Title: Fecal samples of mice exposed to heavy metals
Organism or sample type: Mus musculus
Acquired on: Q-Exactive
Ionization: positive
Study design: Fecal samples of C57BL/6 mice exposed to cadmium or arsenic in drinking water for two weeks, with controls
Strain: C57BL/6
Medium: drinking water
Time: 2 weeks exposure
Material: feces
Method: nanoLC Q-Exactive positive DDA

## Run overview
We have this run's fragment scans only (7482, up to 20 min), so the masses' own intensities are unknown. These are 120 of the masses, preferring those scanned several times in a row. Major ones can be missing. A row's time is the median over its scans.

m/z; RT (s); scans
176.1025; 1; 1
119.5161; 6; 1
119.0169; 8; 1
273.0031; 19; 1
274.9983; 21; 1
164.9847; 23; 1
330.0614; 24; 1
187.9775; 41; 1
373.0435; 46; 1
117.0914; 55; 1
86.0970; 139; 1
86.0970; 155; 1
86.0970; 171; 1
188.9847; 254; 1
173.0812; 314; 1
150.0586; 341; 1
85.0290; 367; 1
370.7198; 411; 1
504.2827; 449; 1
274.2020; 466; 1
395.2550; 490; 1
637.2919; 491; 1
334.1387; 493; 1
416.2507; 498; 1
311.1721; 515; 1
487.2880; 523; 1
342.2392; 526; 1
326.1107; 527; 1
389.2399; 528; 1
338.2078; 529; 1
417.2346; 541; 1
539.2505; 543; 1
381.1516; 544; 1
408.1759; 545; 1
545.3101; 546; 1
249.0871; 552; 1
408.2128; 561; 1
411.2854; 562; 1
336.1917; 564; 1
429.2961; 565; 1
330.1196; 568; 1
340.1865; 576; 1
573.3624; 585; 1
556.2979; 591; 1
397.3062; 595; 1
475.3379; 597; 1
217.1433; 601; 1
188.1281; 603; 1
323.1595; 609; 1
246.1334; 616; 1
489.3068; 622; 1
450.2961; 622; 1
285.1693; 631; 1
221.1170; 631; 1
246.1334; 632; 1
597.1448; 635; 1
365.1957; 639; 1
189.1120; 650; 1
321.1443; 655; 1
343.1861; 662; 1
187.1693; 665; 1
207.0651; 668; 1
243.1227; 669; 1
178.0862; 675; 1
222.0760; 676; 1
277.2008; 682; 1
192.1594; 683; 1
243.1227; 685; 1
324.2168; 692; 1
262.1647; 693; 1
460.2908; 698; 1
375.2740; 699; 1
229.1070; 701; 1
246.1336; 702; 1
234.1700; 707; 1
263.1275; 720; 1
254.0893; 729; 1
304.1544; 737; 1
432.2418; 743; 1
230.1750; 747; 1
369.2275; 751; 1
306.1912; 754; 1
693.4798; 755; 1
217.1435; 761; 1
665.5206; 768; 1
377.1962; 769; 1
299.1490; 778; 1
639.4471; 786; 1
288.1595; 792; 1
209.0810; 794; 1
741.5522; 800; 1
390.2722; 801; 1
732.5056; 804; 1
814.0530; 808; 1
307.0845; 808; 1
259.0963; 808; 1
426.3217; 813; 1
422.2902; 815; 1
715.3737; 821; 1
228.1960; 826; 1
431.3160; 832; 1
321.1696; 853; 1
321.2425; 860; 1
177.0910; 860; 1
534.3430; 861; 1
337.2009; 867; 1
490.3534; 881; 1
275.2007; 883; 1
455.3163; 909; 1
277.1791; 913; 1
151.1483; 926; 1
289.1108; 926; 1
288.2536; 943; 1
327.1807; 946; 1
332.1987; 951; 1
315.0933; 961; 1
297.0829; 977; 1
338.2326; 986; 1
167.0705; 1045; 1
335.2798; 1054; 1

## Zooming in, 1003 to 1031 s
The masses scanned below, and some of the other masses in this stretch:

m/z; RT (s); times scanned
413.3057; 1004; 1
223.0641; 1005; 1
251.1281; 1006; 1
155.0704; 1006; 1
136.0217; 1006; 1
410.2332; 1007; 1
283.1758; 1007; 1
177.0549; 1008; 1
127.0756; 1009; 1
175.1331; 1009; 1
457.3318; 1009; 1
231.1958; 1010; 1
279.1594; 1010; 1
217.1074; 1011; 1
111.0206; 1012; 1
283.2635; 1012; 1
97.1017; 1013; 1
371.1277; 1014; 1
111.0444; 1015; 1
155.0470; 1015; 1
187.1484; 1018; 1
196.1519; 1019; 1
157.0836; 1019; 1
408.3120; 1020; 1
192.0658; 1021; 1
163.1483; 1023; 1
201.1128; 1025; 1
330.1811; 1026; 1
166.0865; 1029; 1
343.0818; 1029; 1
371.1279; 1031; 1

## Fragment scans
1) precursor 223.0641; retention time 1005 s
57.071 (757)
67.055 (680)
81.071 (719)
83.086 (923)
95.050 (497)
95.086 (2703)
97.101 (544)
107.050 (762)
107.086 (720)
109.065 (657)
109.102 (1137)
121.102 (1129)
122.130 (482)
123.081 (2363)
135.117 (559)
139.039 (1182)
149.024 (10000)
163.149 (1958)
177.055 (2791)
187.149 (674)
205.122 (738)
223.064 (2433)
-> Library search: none. Formula: undetermined. By mass alone: 107.086 C8H11+, 107.050 C7H7O+, 97.101 C7H13+, 95.086 C7H11+, 83.086 C6H11+, 81.071 C6H9+, 67.055 C5H7+, 57.071 C4H9+.

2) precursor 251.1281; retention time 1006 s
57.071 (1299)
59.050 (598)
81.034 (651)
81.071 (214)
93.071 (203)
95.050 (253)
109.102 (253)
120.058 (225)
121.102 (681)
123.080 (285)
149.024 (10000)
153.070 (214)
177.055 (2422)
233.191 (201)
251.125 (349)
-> C14H19O4+; most likely C14H18O4 as [M+H]+. No structure assigned. Class: Benzene and substituted derivatives.
Peak formulas, by exact mass: 177.055 C10H9O3+ (loss of C4H10O); 149.024 C8H5O3+; 121.102 C9H13+; 81.034 C5H5O+; 59.050 C3H7O+; 57.071 C4H9+

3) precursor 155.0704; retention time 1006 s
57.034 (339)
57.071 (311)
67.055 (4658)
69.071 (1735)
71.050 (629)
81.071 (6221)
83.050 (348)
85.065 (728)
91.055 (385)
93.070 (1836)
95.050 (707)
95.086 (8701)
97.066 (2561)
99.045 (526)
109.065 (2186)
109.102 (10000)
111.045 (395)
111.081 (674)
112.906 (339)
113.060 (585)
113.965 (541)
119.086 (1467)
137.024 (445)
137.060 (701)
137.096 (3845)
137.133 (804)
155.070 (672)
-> C8H11O3+; most likely C8H10O3 as [M+H]+. No structure assigned.
Peak formulas, by exact mass: 155.070 precursor; 137.060 C8H9O2+ (loss of H2O); 113.060 C6H9O2+ (loss of C2H2O); 111.081 C7H11O+ (loss of CO2); 109.065 C7H9O+ (loss of CH2O2); 99.045 C5H7O2+ (loss of C3H4O); 97.066 C6H9O+ (loss of C2H2O2); 95.050 C6H7O+ (loss of C2H4O2); 93.070 C7H9+ (loss of CH2O3); 85.065 C5H9O+ (loss of C3H2O2); 81.071 C6H9+ (loss of C2H2O3); 71.050 C4H7O+ (loss of C4H4O2); 69.071 C5H9+ (loss of C3H2O3); 67.055 C5H7+ (loss of C3H4O3)

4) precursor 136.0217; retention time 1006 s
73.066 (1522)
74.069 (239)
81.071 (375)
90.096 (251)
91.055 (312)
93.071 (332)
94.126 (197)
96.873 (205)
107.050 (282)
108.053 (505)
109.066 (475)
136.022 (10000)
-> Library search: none. Formula: undetermined.

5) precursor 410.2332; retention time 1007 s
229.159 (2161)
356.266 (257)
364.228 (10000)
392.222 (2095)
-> C25H32NO4+; most likely C25H31NO4 as [M+H]+. No structure assigned.
Peak formulas, by exact mass: 392.222 C25H30NO3+ (loss of H2O); 364.228 C24H30NO2+ (loss of CH2O2); 229.159 C16H21O+

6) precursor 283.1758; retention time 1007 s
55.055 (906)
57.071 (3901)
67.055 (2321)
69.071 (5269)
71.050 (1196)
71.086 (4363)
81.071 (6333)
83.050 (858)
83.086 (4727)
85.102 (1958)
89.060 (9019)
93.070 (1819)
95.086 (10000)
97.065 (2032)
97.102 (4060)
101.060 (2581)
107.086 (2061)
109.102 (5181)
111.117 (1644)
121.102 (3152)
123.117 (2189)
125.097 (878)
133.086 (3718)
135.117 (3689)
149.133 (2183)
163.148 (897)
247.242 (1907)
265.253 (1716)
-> C12H27O7+; most likely C12H26O7 as [M+H]+. No structure assigned.
Peak formulas, by exact mass: 149.133 C11H17+; 135.117 C10H15+; 133.086 C6H13O3+; 125.097 C8H13O+; 123.117 C9H15+; 121.102 C9H13+; 111.117 C8H15+; 109.102 C8H13+; 107.086 C8H11+; 101.060 C5H9O2+; 97.102 C7H13+; 97.065 C6H9O+; 95.086 C7H11+; 93.070 C7H9+; 89.060 C4H9O2+; 85.102 C6H13+; 83.086 C6H11+; 83.050 C5H7O+; 81.071 C6H9+; 71.086 C5H11+; 71.050 C4H7O+; 69.071 C5H9+; 67.055 C5H7+; 57.071 C4H9+; 55.055 C4H7+
Ranked candidates for C12H26O7 [M+H]+: Hexaethylene glycol, OCCOCCOCCOCCOCCOCCO 0.29; other 0.71

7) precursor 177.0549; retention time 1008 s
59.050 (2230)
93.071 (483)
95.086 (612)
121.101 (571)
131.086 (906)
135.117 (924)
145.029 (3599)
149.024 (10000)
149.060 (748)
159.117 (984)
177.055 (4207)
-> Ion formula C10H9O3+; adduct and structure open.
Peak formulas, by exact mass: 177.055 precursor; 149.060 C9H9O2+ (loss of CO); 149.024 C8H5O3+ (loss of C2H4); 145.029 C9H5O2+ (loss of CH4O); 93.071 C7H9+ (loss of C3O3)

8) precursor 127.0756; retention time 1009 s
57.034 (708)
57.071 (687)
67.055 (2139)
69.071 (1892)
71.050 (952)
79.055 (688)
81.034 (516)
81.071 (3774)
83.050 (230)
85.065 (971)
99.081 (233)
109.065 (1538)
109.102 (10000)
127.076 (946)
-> C7H11O2+; most likely C7H10O2 as [M+H]+. No structure assigned. Much of the strong signal is not assigned to this ion.

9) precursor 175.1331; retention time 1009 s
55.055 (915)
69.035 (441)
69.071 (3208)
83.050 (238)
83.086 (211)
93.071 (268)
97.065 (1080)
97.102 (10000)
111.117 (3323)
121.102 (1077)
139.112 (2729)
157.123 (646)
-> C9H19O3+; most likely C9H18O3 as [M+H]+. No structure assigned.
Peak formulas, by exact mass: 157.123 C9H17O2+ (loss of H2O); 139.112 C9H15O+ (loss of 2 H2O); 121.102 C9H13+ (loss of 3 H2O); 111.117 C8H15+ (loss of CH2O2 + H2O); 97.102 C7H13+ (loss of C2H6O3); 97.065 C6H9O+; 69.071 C5H9+; 69.035 C4H5O+; 55.055 C4H7+
Ranked candidates for C9H18O3 [M+H]+: Nonanoic acid, 3-hydroxy-, (S)-, CCCCCCC(O)CC(=O)O 0.06; 3-hydroxy-4-methyloctanoic acid, CCCCC(C)C(O)CC(=O)O 0.05; other 0.89

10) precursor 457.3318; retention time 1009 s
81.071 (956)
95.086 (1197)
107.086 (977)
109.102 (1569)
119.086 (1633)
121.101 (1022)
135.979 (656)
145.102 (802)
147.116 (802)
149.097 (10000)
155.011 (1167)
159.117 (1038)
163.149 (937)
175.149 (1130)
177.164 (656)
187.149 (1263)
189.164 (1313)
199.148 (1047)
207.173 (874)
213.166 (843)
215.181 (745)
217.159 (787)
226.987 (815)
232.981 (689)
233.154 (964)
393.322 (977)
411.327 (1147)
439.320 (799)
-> C29H45O4+; most likely C29H44O4 as [M+H]+. No structure assigned.
Peak formulas, by exact mass: 439.320 C29H43O3+ (loss of H2O); 411.327 C28H43O2+ (loss of CH2O2); 233.154 C15H21O2+; 217.159 C15H21O+; 215.181 C16H23+; 199.148 C15H19+; 189.164 C14H21+; 187.149 C14H19+; 177.164 C13H21+; 175.149 C13H19+; 163.149 C12H19+; 159.117 C12H15+; 149.097 C10H13O+; 145.102 C11H13+; 121.101 C9H13+; 119.086 C9H11+; 109.102 C8H13+; 107.086 C8H11+; 95.086 C7H11+; 81.071 C6H9+
Ranked candidates for C29H44O4 [M+H]+: CC1C(O)CCC2(C)C1CCC1(C)C2C(=O)C=C2C3CC(C)(C(=O)O)CCC3(C)CCC21C 0.10; 30-Norhederagenin, C=C1CCC2(C(=O)O)CCC3(C)C(=CCC4C5(C)CCC(O)C(C)(CO)C5CCC43C)C2C1 0.05; CC1(C(=O)O)CCC2(C)CCC3C(=CC(=O)C4C3(C)CCC3C(C)(C)C(O)CCC34C)C2C1 0.03; other 0.82

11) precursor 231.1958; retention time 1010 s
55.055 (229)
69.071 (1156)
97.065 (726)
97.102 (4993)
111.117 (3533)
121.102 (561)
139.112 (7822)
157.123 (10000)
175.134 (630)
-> C13H27O3+; most likely C13H26O3 as [M+H]+. No structure assigned.
Peak formulas, by exact mass: 175.134 C9H19O3+ (loss of C4H8); 157.123 C9H17O2+ (loss of C4H10O); 121.102 C9H13+; 111.117 C8H15+; 97.102 C7H13+; 97.065 C6H9O+; 69.071 C5H9+

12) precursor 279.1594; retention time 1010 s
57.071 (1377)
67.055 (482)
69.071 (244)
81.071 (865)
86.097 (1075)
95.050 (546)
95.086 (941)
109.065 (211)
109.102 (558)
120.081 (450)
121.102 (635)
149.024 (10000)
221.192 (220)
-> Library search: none. Formula: undetermined. By mass alone: 121.102 C9H13+, 109.102 C8H13+, 95.086 C7H11+, 86.097 C5H12N+, 81.071 C6H9+, 57.071 C4H9+.

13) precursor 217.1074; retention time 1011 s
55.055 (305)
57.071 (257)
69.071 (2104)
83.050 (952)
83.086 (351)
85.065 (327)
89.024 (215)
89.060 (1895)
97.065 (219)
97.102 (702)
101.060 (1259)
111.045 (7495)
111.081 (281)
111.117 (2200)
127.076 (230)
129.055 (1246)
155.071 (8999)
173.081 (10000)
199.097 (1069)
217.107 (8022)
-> Tentatively Lactone G (AA-DEG), O=C1CCCCC(=O)OCCOCCO1 (C10H16O5, [M+H]+).
Peak formulas, by exact mass: 217.107 precursor; 199.097 C10H15O4+ (loss of H2O); 173.081 C8H13O4+ (loss of C2H4O); 155.071 C8H11O3+ (loss of C2H6O2); 129.055 C6H9O3+ (loss of C4H8O2); 111.117 C8H15+; 111.045 C6H7O2+; 101.060 C5H9O2+; 97.102 C7H13+; 89.060 C4H9O2+; 83.050 C5H7O+; 69.071 C5H9+
Ranked candidates: Lactone G (AA-DEG), O=C1CCCCC(=O)OCCOCCO1 as [M+H]+ 0.66; bis(2-hydroxyethyl) hexanedioate, O=C(CCCCC(=O)OCCO)OCCO as [M+H-H2O]+ 0.07; 6-[2-(2-hydroxyethoxy)ethoxy]-6-oxohexanoic acid, O=C(O)CCCCC(=O)OCCOCCO as [M+H-H2O]+ 0.06; other 0.21

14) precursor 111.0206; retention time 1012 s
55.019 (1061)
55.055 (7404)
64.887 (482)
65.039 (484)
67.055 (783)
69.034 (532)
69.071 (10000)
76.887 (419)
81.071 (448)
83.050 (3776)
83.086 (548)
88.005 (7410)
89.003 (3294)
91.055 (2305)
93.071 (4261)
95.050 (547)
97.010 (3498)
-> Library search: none. Formula: undetermined. By mass alone: 55.019 C3H3O+.

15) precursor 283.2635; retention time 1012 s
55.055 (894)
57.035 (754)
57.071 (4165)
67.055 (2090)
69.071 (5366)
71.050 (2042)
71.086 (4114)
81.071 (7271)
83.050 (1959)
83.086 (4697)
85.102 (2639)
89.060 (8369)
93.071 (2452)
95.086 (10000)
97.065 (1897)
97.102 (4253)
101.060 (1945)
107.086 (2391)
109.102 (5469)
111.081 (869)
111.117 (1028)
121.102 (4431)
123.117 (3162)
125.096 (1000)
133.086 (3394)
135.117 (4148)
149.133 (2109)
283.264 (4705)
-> C18H35O2+; most likely C18H34O2 as [M+H]+. No structure assigned.
Peak formulas, by exact mass: 283.264 precursor; 149.133 C11H17+; 135.117 C10H15+; 125.096 C8H13O+; 123.117 C9H15+; 121.102 C9H13+; 111.117 C8H15+; 111.081 C7H11O+; 109.102 C8H13+; 107.086 C8H11+; 101.060 C5H9O2+; 97.102 C7H13+; 97.065 C6H9O+; 95.086 C7H11+; 93.071 C7H9+; 85.102 C6H13+; 83.086 C6H11+; 83.050 C5H7O+; 81.071 C6H9+; 71.086 C5H11+; 71.050 C4H7O+; 69.071 C5H9+; 67.055 C5H7+; 57.071 C4H9+; 57.035 C3H5O+; 55.055 C4H7+

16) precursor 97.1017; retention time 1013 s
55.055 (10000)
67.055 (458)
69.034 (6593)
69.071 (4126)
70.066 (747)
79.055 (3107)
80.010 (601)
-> Ion formula C7H13+; adduct and structure open.
Peak formulas, by exact mass: 69.071 C5H9+ (loss of C2H4); 67.055 C5H7+ (loss of C2H6); 55.055 C4H7+ (loss of C3H6)

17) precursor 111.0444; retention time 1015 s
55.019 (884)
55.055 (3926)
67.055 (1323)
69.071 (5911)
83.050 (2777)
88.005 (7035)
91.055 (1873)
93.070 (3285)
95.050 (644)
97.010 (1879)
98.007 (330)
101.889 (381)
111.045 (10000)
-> Ion formula probably C6H7O2+. Possibly formed in the source.

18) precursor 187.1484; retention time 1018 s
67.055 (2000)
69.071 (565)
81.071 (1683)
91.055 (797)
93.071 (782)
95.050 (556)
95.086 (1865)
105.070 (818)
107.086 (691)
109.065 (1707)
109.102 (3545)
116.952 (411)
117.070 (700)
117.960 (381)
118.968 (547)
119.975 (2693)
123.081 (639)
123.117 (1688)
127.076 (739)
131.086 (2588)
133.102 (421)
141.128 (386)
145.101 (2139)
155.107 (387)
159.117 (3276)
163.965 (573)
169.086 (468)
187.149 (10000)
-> Ion formula C14H19+; adduct and structure open.
Peak formulas, by exact mass: 187.149 precursor; 159.117 C12H15+ (loss of C2H4); 145.101 C11H13+ (loss of C3H6); 133.102 C10H13+ (loss of C4H6); 131.086 C10H11+ (loss of C4H8); 123.117 C9H15+ (loss of C5H4); 117.070 C9H9+ (loss of C5H10); 109.102 C8H13+ (loss of C6H6); 107.086 C8H11+ (loss of C6H8); 105.070 C8H9+ (loss of C6H10); 95.086 C7H11+ (loss of C7H8); 93.071 C7H9+ (loss of C7H10); 91.055 C7H7+ (loss of C7H12); 81.071 C6H9+; 69.071 C5H9+; 67.055 C5H7+

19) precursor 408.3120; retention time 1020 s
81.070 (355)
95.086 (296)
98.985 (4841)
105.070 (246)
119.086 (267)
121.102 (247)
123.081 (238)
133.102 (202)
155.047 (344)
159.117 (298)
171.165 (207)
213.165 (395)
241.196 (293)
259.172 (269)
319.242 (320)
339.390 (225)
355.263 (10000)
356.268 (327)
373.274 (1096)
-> Ion formula C24H42NO4+; adduct and structure open. Class: Steroids and steroid derivatives.
Peak formulas, by exact mass: 373.274 C24H37O3+ (loss of H2O + NH3); 355.263 C24H35O2+ (loss of 2 H2O + NH3)

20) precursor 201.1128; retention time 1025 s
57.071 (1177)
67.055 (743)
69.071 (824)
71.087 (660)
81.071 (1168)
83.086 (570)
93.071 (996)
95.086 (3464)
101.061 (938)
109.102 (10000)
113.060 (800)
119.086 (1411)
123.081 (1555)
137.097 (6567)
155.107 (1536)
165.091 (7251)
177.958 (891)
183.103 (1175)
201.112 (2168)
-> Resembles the [M+H]+ spectrum of Azelaic acid (O=C(O)CCCCCCCC(=O)O, m/z 189.1121); the precursor differs by +C. Likely C10H16O4, observed as [M+H]+. The formula is firmer than the structure.
Peak formulas, by exact mass: 201.112 precursor; 183.103 C10H15O3+ (loss of H2O); 165.091 C10H13O2+ (loss of 2 H2O); 155.107 C9H15O2+ (loss of CH2O2); 137.097 C9H13O+ (loss of CH2O2 + H2O); 123.081 C8H11O+ (loss of C2H6O3); 119.086 C9H11+; 109.102 C8H13+ (loss of C2H4O4); 95.086 C7H11+; 93.071 C7H9+; 83.086 C6H11+; 81.071 C6H9+; 69.071 C5H9+; 67.055 C5H7+

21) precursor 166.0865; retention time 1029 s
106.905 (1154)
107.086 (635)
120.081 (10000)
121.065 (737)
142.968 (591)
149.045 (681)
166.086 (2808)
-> C9H12NO2+; most likely C9H11NO2 as [M+H]+. No structure assigned.
Peak formulas, by exact mass: 166.086 precursor; 121.065 C8H9O+ (loss of CH3NO); 120.081 C8H10N+ (loss of CH2O2); 107.086 C8H11+ (loss of CHNO2)
Ranked candidates for C9H11NO2 [M+H]+: Phenylalanine, NC(Cc1ccccc1)C(=O)O 0.21; other 0.79

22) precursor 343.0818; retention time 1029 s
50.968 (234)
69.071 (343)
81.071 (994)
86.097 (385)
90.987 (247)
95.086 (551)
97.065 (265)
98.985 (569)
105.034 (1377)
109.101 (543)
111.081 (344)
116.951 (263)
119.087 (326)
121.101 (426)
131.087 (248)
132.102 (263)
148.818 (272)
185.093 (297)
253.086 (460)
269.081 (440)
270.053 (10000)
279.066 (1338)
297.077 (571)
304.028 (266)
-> C18H15O7+; most likely C18H14O7 as [M+H]+. No structure assigned.
Peak formulas, by exact mass: 297.077 C17H13O5+ (loss of CH2O2); 279.066 C17H11O4+ (loss of CH2O2 + H2O); 270.053 C15H10O5+•; 269.081 C16H13O4+ (loss of C2H2O3); 253.086 C16H13O3+ (loss of C2H2O4); 105.034 C7H5O+; 81.071 C6H9+

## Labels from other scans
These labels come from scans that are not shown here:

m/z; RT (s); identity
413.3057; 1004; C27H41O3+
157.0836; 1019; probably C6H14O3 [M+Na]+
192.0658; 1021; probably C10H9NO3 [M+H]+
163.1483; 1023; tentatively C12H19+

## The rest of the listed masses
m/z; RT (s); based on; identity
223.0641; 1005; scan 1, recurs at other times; unknown (perhaps background, or a peak's tail)
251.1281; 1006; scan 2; probably C14H18O4 [M+H]+
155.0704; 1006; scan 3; probably C8H10O3 [M+H]+
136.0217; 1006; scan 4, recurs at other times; unknown (perhaps background, or a peak's tail)
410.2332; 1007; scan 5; probably C25H31NO4 [M+H]+
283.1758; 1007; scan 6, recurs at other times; probably C12H26O7 [M+H]+ (perhaps background, or a peak's tail)
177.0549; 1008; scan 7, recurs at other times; C10H9O3+ (perhaps background, or a peak's tail)
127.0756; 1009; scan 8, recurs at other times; probably C7H10O2 [M+H]+ (the spectrum may be mixed) (perhaps background, or a peak's tail)
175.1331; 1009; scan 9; probably C9H18O3 [M+H]+
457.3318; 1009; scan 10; probably C29H44O4 [M+H]+
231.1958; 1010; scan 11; probably C13H26O3 [M+H]+
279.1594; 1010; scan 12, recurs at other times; unknown (perhaps background, or a peak's tail)
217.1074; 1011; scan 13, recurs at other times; tentatively Lactone G (AA-DEG), C10H16O5 [M+H]+, usually a lab contaminant (perhaps background, or a peak's tail)
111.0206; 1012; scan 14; unknown
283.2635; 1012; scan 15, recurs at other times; probably C18H34O2 [M+H]+ (perhaps background, or a peak's tail)
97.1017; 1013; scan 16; C7H13+
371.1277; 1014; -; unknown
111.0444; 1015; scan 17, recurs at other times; tentatively C6H7O2+ (perhaps background, or a peak's tail)
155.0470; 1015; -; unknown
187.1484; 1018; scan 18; C14H19+
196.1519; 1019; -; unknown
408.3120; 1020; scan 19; C24H42NO4+
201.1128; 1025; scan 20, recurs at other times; probably C10H16O4 [M+H]+ (perhaps background, or a peak's tail)
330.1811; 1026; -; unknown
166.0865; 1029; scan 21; probably C9H11NO2 [M+H]+
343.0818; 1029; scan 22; probably C18H14O7 [M+H]+
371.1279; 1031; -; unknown